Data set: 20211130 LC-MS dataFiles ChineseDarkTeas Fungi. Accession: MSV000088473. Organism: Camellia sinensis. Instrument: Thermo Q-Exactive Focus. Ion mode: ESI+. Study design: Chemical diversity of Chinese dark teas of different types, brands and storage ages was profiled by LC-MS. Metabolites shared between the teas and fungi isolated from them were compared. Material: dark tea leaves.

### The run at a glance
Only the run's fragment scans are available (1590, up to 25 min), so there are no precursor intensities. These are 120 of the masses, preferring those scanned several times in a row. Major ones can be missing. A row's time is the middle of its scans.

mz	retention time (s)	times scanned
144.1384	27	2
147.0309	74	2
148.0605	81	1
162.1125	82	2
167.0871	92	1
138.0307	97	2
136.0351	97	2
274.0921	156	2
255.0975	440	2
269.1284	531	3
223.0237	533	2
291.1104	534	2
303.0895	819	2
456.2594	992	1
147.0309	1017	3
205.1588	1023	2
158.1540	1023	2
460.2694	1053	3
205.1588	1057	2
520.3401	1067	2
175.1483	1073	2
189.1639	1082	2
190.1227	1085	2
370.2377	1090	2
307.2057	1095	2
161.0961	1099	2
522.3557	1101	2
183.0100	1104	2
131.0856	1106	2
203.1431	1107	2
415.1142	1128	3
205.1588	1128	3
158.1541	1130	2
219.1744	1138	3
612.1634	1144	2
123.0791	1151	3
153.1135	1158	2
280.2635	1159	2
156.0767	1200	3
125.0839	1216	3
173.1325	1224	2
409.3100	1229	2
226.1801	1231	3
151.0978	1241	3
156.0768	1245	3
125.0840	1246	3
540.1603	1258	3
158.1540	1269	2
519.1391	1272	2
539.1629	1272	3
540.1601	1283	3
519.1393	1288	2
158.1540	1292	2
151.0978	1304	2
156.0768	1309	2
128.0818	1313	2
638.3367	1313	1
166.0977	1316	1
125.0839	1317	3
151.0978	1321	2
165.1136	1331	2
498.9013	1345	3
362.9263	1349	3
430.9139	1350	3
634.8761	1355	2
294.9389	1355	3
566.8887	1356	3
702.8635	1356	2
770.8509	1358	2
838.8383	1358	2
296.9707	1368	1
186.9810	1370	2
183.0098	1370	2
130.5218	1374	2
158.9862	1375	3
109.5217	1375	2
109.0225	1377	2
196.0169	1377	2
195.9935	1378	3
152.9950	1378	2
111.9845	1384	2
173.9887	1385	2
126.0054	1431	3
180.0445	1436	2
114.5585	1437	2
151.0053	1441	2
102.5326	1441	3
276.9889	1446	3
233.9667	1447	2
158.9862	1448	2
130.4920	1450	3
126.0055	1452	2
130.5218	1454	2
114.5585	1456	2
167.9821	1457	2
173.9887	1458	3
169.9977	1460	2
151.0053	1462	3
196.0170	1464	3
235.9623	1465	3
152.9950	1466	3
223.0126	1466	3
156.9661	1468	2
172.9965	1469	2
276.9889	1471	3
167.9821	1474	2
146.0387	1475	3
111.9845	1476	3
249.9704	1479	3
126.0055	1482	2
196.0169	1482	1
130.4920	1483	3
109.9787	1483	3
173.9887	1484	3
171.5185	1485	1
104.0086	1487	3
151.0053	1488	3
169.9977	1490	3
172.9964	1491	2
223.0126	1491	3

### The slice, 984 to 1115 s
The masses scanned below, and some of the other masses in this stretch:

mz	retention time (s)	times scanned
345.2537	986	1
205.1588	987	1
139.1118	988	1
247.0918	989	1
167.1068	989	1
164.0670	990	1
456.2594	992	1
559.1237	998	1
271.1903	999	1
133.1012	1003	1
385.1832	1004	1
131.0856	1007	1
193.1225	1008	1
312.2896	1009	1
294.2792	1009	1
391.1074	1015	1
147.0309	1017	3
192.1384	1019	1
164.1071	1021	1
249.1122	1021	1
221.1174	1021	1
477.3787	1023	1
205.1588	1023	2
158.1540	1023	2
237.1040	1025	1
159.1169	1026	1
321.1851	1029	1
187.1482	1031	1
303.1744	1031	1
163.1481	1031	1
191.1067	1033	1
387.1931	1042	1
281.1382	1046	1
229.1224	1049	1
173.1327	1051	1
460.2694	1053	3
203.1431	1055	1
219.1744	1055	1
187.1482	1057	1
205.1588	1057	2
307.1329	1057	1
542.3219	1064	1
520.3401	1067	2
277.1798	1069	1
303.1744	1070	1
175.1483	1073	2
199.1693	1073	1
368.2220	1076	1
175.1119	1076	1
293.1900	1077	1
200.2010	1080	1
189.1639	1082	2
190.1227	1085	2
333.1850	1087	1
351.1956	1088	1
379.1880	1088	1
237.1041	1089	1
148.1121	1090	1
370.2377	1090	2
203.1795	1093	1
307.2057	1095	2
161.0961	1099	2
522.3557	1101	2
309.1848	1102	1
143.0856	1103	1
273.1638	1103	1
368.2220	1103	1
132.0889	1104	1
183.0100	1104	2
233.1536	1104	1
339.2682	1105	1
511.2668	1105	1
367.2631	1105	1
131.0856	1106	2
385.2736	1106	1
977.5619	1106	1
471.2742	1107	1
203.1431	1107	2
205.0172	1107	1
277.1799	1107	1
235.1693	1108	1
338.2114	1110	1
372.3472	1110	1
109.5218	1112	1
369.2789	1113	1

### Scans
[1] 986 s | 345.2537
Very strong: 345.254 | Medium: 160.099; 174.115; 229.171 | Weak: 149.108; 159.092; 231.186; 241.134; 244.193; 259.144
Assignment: Ion formula C21H33N2O2+; adduct and structure open.
Annotated peaks: m/z 345.254 C21H33N2O2+ (precursor); m/z 259.144 C15H19N2O2+ loss of C6H14; m/z 244.193 C16H24N2+•; m/z 231.186 C15H23N2+ loss of C6H10O2; m/z 229.171 C15H21N2+ loss of C6H12O2; m/z 174.115 C11H14N2+•; m/z 160.099 C10H12N2+•; m/z 159.092 C10H11N2+ loss of C11H22O2; m/z 149.108 C9H13N2+ loss of C12H20O2

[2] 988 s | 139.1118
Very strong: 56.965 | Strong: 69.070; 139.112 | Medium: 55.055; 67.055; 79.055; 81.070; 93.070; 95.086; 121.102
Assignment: Ion formula C9H15O+; adduct and structure open.
Annotated peaks: m/z 139.112 C9H15O+ (precursor); m/z 121.102 C9H13+ loss of H2O; m/z 95.086 C7H11+ loss of C2H4O; m/z 93.070 C7H9+ loss of C2H6O; m/z 81.070 C6H9+ loss of C3H6O; m/z 79.055 C6H7+ loss of C3H8O; m/z 69.070 C5H9+ loss of C4H6O; m/z 67.055 C5H7+ loss of C4H8O; m/z 55.055 C4H7+ loss of C5H8O
Candidates, with the chance of each: Trans,cis-2,6-Nonadienal, CCC=CCCC=CC=O as [M+H]+ (10%); 4-Hydroxynonenal, CCCCCC(O)C=CC=O as [M+H-H2O]+ (5%); 2-prop-2-enylcyclohexan-1-one, C=CCC1CCCCC1=O as [M+H]+ (3%); other (82%)

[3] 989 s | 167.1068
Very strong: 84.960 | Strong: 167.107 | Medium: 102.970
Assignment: Ion formula probably C10H15O2+. Some main peaks are unassigned, so the spectrum may be mixed.

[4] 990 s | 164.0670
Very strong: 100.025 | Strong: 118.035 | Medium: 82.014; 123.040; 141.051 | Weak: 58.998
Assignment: Reads as magnesium adduct ion (MgC6H10N3O+).

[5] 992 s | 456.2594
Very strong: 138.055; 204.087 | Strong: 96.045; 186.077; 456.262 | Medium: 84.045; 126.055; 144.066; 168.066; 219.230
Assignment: Ion formula C23H38NO8+; adduct and structure open.
Annotated peaks: m/z 456.262 C23H38NO8+ (precursor); m/z 204.087 C8H14NO5+; m/z 186.077 C8H12NO4+; m/z 168.066 C8H10NO3+; m/z 144.066 C6H10NO3+; m/z 138.055 C7H8NO2+; m/z 126.055 C6H8NO2+; m/z 96.045 C5H6NO+; m/z 84.045 C4H6NO+

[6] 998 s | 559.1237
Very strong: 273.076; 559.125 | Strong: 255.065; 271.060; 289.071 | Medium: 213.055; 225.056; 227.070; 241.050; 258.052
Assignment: C30H23O11+; most likely C30H22O11 as [M+H]+. No structure assigned.
Annotated peaks: m/z 559.125 C30H23O11+ (precursor); m/z 289.071 C15H13O6+; m/z 273.076 C15H13O5+; m/z 271.060 C15H11O5+; m/z 258.052 C14H10O5+•; m/z 255.065 C15H11O4+; m/z 241.050 C14H9O4+; m/z 227.070 C14H11O3+; m/z 225.056 C14H9O3+; m/z 213.055 C13H9O3+

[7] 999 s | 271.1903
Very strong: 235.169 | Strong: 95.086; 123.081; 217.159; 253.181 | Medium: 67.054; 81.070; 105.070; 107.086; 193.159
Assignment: C15H27O4+; most likely C15H26O4 as [M+H]+. No structure assigned.
Annotated peaks: m/z 253.181 C15H25O3+ loss of H2O; m/z 235.169 C15H23O2+ loss of 2 H2O; m/z 217.159 C15H21O+ loss of 3 H2O; m/z 193.159 C13H21O+ loss of C2H6O3; m/z 123.081 C8H11O+ loss of C7H16O3; m/z 107.086 C8H11+ loss of C7H16O4; m/z 105.070 C8H9+; m/z 95.086 C7H11+ loss of C8H16O4; m/z 81.070 C6H9+ loss of C9H18O4; m/z 67.054 C5H7+

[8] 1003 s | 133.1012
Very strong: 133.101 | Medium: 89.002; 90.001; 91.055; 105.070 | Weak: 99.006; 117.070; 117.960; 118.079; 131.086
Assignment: Ion formula C10H13+; adduct and structure open.
Annotated peaks: m/z 133.101 C10H13+ (precursor); m/z 118.079 C9H10+•; m/z 117.070 C9H9+ loss of CH4; m/z 105.070 C8H9+ loss of C2H4; m/z 91.055 C7H7+ loss of C3H6

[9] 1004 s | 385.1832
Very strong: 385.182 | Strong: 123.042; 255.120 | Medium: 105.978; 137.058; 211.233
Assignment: Ion formula probably C17H30NaO8+.
Annotated peaks: m/z 385.182 C17H30NaO8+ (precursor); m/z 255.120 C11H20NaO5+ loss of C6H10O3; m/z 137.058 C6H10NaO2+; m/z 123.042 C5H8NaO2+

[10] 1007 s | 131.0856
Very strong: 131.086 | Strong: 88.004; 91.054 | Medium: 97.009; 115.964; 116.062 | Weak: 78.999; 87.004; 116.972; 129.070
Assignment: Ion formula probably C10H11+.

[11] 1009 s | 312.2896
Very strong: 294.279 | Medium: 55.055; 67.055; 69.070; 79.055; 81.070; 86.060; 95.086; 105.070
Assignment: Tentatively the lipid SPB 19:2;O2 (C19H37NO2, [M+H]+).
Annotated peaks: m/z 294.279 C19H36NO+ loss of H2O; m/z 105.070 C8H9+; m/z 95.086 C7H11+; m/z 86.060 C4H8NO+; m/z 81.070 C6H9+; m/z 79.055 C6H7+; m/z 69.070 C5H9+; m/z 67.055 C5H7+; m/z 55.055 C4H7+

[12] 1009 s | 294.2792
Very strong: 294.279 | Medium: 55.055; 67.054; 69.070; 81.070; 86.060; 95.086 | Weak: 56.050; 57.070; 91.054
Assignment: Comes out with scan 11, and the two masses fit one molecule, C19H37NO2, as [M+H]+ there and [M+H-H2O]+ here. That would make the ion C19H36NO+.
Annotated peaks: m/z 294.279 C19H36NO+ (precursor); m/z 95.086 C7H11+ loss of C12H25NO; m/z 91.054 C7H7+; m/z 86.060 C4H8NO+; m/z 81.070 C6H9+; m/z 69.070 C5H9+; m/z 67.054 C5H7+; m/z 57.070 C4H9+; m/z 56.050 C3H6N+; m/z 55.055 C4H7+

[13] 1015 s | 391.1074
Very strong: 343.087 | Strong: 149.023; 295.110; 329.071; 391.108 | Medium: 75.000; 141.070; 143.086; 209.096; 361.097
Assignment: Mass differences fit CH2O to 361.097. Tentative formulas, best first: C16H25O7P2+ 0.80. The first would be C16H24O7P2 as [M+H]+. If C16H25O7P2+: fragment formulas: 361.097 C15H23O6P2+, 343.087 C15H21O5P2+, 329.071 C14H19O5P2+, 295.110 C15H20O4P+, 209.096 C15H13O+, 149.023 C8H5O3+, 143.086 C11H11+, 141.070 C11H9+.

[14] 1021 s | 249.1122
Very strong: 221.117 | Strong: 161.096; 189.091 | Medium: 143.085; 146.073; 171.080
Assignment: Ion formula C14H17O4+; adduct and structure open.
Annotated peaks: m/z 221.117 C13H17O3+ loss of CO; m/z 189.091 C12H13O2+ loss of C2H4O2; m/z 171.080 C12H11O+ loss of C2H6O3; m/z 161.096 C11H13O+ loss of C3H4O3; m/z 146.073 C10H10O+•; m/z 143.085 C11H11+ loss of C3H6O4

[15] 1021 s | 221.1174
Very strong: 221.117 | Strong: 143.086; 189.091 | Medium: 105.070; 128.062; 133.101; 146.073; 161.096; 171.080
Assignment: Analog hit: Sinapyl alcohol | COc1cc(C=CCO)cc(OC)c1O | [M+H-H2O]+ | delta +28.0313 | +C2H4. That gives C13H17O3+. The link is tentative.
Annotated peaks: m/z 221.117 C13H17O3+ (precursor); m/z 189.091 C12H13O2+ loss of CH4O; m/z 171.080 C12H11O+; m/z 161.096 C11H13O+ loss of C2H4O2; m/z 146.073 C10H10O+•; m/z 143.086 C11H11+ loss of C2H6O3; m/z 133.101 C10H13+ loss of C3H4O3; m/z 105.070 C8H9+ loss of C5H8O3

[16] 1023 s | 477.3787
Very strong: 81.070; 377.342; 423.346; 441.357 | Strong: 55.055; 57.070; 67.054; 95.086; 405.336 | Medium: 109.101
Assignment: C26H53O7+; most likely C26H52O7 as [M+H]+. No structure assigned.
Annotated peaks: m/z 441.357 C26H49O5+ loss of 2 H2O; m/z 405.336 C26H45O3+; m/z 377.342 C25H45O2+; m/z 109.101 C8H13+; m/z 95.086 C7H11+; m/z 81.070 C6H9+; m/z 67.054 C5H7+; m/z 57.070 C4H9+; m/z 55.055 C4H7+

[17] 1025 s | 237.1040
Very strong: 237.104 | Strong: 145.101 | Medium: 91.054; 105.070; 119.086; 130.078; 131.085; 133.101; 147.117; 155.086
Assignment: Tentative formulas, best first: C14H18ClO+ 0.64; C13H18O2P+ 0.27. If C14H18ClO+: peaks explained: 155.086 C12H11+, 147.117 C11H15+, 145.101 C11H13+, 133.101 C10H13+, 131.085 C10H11+, 119.086 C9H11+, 105.070 C8H9+, 91.054 C7H7+.

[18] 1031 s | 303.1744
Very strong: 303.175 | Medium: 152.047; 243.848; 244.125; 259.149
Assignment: Ion formula probably C22H23O+.
Annotated peaks: m/z 303.175 C22H23O+ (precursor); m/z 259.149 C20H19+ loss of C2H4O; m/z 244.125 C19H16+•
Candidates for C22H22O [M+H]+, with the chance of each: Cc1cc(C=C2C=CC(=O)C=C2)c2c(C)ccc(C(C)C)cc1-2 (37%); other (63%)

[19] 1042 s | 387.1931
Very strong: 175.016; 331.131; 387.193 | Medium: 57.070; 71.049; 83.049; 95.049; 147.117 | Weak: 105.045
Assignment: Ion formula probably C21H27N2O5+.

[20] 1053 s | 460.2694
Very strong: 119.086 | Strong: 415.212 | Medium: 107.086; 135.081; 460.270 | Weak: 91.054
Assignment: Ion formula probably C26H38NO6+. A better scan would help confirm this.
Annotated peaks: m/z 460.270 C26H38NO6+ (precursor); m/z 415.212 C24H31O6+ loss of C2H7N; m/z 135.081 C9H11O+; m/z 119.086 C9H11+; m/z 107.086 C8H11+; m/z 91.054 C7H7+

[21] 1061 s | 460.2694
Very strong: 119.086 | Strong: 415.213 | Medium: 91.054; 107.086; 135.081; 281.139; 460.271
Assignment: Mass differences fit C2H7N to 415.213. Tentative formulas, best first: C26H38NO6+ 0.84. If C26H38NO6+: assigned ions: 415.213 C24H31O6+, 281.139 C15H21O5+, 135.081 C9H11O+, 119.086 C9H11+, 107.086 C8H11+, 91.054 C7H7+.

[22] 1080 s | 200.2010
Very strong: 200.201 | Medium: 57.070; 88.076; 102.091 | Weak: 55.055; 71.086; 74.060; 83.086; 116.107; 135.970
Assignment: C12H26NO+; most likely C12H25NO as [M+H]+. No structure assigned.
Annotated peaks: m/z 200.201 C12H26NO+ (precursor); m/z 116.107 C6H14NO+ loss of C6H12; m/z 102.091 C5H12NO+ loss of C7H14; m/z 88.076 C4H10NO+ loss of C8H16; m/z 83.086 C6H11+ loss of C6H15NO; m/z 74.060 C3H8NO+ loss of C9H18; m/z 71.086 C5H11+ loss of C7H15NO; m/z 57.070 C4H9+ loss of C8H17NO; m/z 55.055 C4H7+ loss of C8H19NO
Candidates for C12H25NO [M+H]+, with the chance of each: Dodecanamide, CCCCCCCCCCCC(N)=O (38%); N,N-Dimethyldecanamide, CCCCCCCCCC(=O)N(C)C (6%); other (56%)

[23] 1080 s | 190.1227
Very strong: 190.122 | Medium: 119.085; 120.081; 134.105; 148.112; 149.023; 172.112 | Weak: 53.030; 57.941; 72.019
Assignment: C12H16NO+; most likely C12H15NO as [M+H]+. No structure assigned.
Annotated peaks: m/z 190.122 C12H16NO+ (precursor); m/z 172.112 C12H14N+ loss of H2O; m/z 148.112 C10H14N+ loss of C2H2O; m/z 120.081 C8H10N+ loss of C4H6O; m/z 119.085 C9H11+ loss of C3H5NO
Candidates for C12H15NO [M+H]+, with the chance of each: C=CC=CC1=C(C=C)CCC(=O)N1C (12%); CC(=O)N1CCCC2=CC=CC3CC231 (5%); 6,7,8-trimethyl-3,4-dihydro-1H-quinolin-2-one, Cc1cc2c(c(C)c1C)NC(=O)CC2 (5%); other (78%)

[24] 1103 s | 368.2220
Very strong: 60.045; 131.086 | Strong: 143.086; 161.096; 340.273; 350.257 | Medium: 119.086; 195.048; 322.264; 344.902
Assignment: Ion formula probably C23H30NO3+.
Annotated peaks: m/z 161.096 C11H13O+; m/z 143.086 C11H11+; m/z 131.086 C10H11+; m/z 119.086 C9H11+; m/z 60.045 C2H6NO+

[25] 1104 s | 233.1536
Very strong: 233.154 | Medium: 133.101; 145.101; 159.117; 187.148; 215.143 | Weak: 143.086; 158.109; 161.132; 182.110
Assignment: Ion formula C15H21O2+; adduct and structure open.
Annotated peaks: m/z 233.154 C15H21O2+ (precursor); m/z 215.143 C15H19O+ loss of H2O; m/z 187.148 C14H19+ loss of CH2O2; m/z 161.132 C12H17+ loss of C3H4O2; m/z 159.117 C12H15+ loss of C3H6O2; m/z 158.109 C12H14+•; m/z 145.101 C11H13+ loss of C4H8O2; m/z 143.086 C11H11+ loss of C4H10O2; m/z 133.101 C10H13+ loss of C5H8O2

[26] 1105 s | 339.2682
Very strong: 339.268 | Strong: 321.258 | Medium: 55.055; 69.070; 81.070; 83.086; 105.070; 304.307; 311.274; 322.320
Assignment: Ion formula probably C24H35O+.
Annotated peaks: m/z 339.268 C24H35O+ (precursor); m/z 321.258 C24H33+ loss of H2O; m/z 311.274 C23H35+ loss of CO; m/z 105.070 C8H9+; m/z 83.086 C6H11+; m/z 81.070 C6H9+; m/z 69.070 C5H9+; m/z 55.055 C4H7+

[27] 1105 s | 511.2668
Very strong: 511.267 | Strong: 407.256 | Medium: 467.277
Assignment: Ion formula probably C28H40NaO7+.
Annotated peaks: m/z 511.267 C28H40NaO7+ (precursor); m/z 467.277 C27H40NaO5+ loss of CO2; m/z 407.256 C25H36NaO3+ loss of C3H4O4
Candidates for C28H40O7 [M+Na]+, with the chance of each: CC1OC2CC(OCC34CC5C(C)CCC5C5(C=O)CC3C=C(C(C)C)C54C(=O)O)OC(C)C2O1 (12%); other (88%)

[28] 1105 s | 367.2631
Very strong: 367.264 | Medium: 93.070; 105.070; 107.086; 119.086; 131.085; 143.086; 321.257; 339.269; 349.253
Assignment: Ion formula C25H35O2+; adduct and structure open.
Annotated peaks: m/z 367.264 C25H35O2+ (precursor); m/z 349.253 C25H33O+ loss of H2O; m/z 339.269 C24H35O+ loss of CO; m/z 321.257 C24H33+ loss of CH2O2; m/z 143.086 C11H11+; m/z 131.085 C10H11+; m/z 119.086 C9H11+; m/z 107.086 C8H11+; m/z 105.070 C8H9+; m/z 93.070 C7H9+

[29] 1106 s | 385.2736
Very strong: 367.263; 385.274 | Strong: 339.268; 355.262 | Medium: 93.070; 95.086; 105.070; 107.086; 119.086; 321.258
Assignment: Ion formula C25H37O3+; adduct and structure open.
Annotated peaks: m/z 385.274 C25H37O3+ (precursor); m/z 367.263 C25H35O2+ loss of H2O; m/z 339.268 C24H35O+ loss of CH2O2; m/z 321.258 C24H33+ loss of CH2O2 + H2O; m/z 119.086 C9H11+; m/z 107.086 C8H11+; m/z 105.070 C8H9+; m/z 95.086 C7H11+; m/z 93.070 C7H9+

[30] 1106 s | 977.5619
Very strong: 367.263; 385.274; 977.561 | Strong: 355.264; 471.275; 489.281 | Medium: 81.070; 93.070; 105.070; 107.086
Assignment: Ion formula probably C56H81O14+.
Annotated peaks: m/z 977.561 C56H81O14+ (precursor); m/z 489.281 C35H37O2+; m/z 471.275 C28H39O6+; m/z 385.274 C25H37O3+; m/z 367.263 C25H35O2+; m/z 355.264 C24H35O2+; m/z 107.086 C8H11+; m/z 105.070 C8H9+; m/z 93.070 C7H9+; m/z 81.070 C6H9+

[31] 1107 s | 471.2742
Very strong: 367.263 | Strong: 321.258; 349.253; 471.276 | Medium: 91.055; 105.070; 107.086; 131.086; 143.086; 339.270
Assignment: Ion formula probably C28H39O6+.
Annotated peaks: m/z 471.276 C28H39O6+ (precursor); m/z 367.263 C25H35O2+ loss of C3H4O4; m/z 349.253 C25H33O+ loss of C3H6O5; m/z 321.258 C24H33+ loss of C4H6O6; m/z 143.086 C11H11+; m/z 131.086 C10H11+; m/z 107.086 C8H11+; m/z 105.070 C8H9+; m/z 91.055 C7H7+

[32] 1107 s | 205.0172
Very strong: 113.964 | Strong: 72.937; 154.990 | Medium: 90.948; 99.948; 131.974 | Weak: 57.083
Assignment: Likely inorganic or metal-containing ion.

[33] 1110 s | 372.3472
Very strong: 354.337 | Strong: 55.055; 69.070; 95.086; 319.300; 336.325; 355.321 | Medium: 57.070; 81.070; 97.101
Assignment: C22H46NO3+; most likely C22H45NO3 as [M+H]+. No structure assigned.
Annotated peaks: m/z 355.321 C22H43O3+ loss of NH3; m/z 354.337 C22H44NO2+ loss of H2O; m/z 336.325 C22H42NO+ loss of 2 H2O; m/z 319.300 C22H39O+ loss of 2 H2O + NH3; m/z 97.101 C7H13+; m/z 95.086 C7H11+; m/z 81.070 C6H9+; m/z 69.070 C5H9+; m/z 57.070 C4H9+; m/z 55.055 C4H7+

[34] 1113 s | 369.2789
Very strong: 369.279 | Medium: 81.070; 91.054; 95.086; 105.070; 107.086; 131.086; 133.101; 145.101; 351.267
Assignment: Ion formula C25H37O2+; adduct and structure open.
Annotated peaks: m/z 369.279 C25H37O2+ (precursor); m/z 145.101 C11H13+; m/z 133.101 C10H13+; m/z 131.086 C10H11+; m/z 107.086 C8H11+; m/z 105.070 C8H9+; m/z 95.086 C7H11+; m/z 91.054 C7H7+; m/z 81.070 C6H9+

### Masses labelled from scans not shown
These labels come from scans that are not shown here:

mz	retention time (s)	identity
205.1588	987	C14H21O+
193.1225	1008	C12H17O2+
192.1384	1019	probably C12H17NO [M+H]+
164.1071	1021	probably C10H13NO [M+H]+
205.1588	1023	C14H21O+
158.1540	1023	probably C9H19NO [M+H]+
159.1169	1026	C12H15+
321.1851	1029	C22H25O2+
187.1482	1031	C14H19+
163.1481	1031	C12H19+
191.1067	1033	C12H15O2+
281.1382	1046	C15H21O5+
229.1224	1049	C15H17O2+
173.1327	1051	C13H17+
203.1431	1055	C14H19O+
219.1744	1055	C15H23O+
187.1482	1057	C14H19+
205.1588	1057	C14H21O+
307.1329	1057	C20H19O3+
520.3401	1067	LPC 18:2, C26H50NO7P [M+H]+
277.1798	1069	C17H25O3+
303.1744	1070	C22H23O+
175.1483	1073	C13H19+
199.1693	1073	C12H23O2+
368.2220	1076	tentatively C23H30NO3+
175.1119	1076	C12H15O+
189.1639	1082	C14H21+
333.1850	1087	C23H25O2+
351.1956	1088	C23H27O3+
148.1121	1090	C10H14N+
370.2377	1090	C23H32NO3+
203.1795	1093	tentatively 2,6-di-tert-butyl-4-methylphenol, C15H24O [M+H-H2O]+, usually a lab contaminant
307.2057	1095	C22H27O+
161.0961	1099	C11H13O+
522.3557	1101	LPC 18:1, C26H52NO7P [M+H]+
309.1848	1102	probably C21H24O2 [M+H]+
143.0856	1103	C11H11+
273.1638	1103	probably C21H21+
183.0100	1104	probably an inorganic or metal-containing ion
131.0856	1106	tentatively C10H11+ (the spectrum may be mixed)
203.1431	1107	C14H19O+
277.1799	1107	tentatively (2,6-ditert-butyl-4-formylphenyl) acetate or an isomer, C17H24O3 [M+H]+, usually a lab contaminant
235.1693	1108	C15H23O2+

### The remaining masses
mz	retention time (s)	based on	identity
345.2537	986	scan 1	C21H33N2O2+
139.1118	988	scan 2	C9H15O+
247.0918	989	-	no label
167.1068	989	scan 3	tentatively C10H15O2+ (the spectrum may be mixed)
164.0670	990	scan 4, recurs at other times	probably a magnesium adduct ion (perhaps background, or a peak's tail)
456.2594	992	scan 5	C23H38NO8+
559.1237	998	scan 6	probably C30H22O11 [M+H]+
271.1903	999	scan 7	probably C15H26O4 [M+H]+
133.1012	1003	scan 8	C10H13+
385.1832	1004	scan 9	tentatively C17H30NaO8+
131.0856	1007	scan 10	tentatively C10H11+
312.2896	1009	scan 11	tentatively SPB 19:2;O2, C19H37NO2 [M+H]+
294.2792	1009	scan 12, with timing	probably [M+H-H2O]+ of the molecule that gives 312.2896 (tentatively SPB 19:2;O2)
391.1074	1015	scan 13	no label
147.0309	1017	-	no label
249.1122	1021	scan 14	C14H17O4+
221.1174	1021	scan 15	C13H17O3+
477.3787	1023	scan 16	probably C26H52O7 [M+H]+
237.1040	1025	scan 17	no label
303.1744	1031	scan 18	tentatively C22H23O+
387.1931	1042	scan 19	tentatively C21H27N2O5+
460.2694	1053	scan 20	tentatively C26H38NO6+
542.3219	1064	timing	probably [M+Na]+ of the molecule that gives 520.3401 (LPC 18:2)
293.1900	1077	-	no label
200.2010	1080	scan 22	probably C12H25NO [M+H]+
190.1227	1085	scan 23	probably C12H15NO [M+H]+
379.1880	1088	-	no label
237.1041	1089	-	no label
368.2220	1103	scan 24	tentatively C23H30NO3+
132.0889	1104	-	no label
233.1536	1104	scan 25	C15H21O2+
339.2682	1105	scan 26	tentatively C24H35O+
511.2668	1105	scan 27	tentatively C28H40NaO7+
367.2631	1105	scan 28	C25H35O2+
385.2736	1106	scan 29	C25H37O3+
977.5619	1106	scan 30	tentatively C56H81O14+
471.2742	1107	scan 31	tentatively C28H39O6+
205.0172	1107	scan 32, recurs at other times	probably an inorganic or metal-containing ion (perhaps background, or a peak's tail)
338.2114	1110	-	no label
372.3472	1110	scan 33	probably C22H45NO3 [M+H]+
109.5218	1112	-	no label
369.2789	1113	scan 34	C25H37O2+

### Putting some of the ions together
- At 1009 s, 2 masses probably come from one molecule, tentatively SPB 19:2;O2 (C19H37NO2): 312.2896 [M+H]+ and 294.2792 [M+H-H2O]+.
- At 1067 s, 2 masses probably come from one molecule, LPC 18:2 (C26H50NO7P): 520.3401 [M+H]+ and 542.3219 [M+Na]+.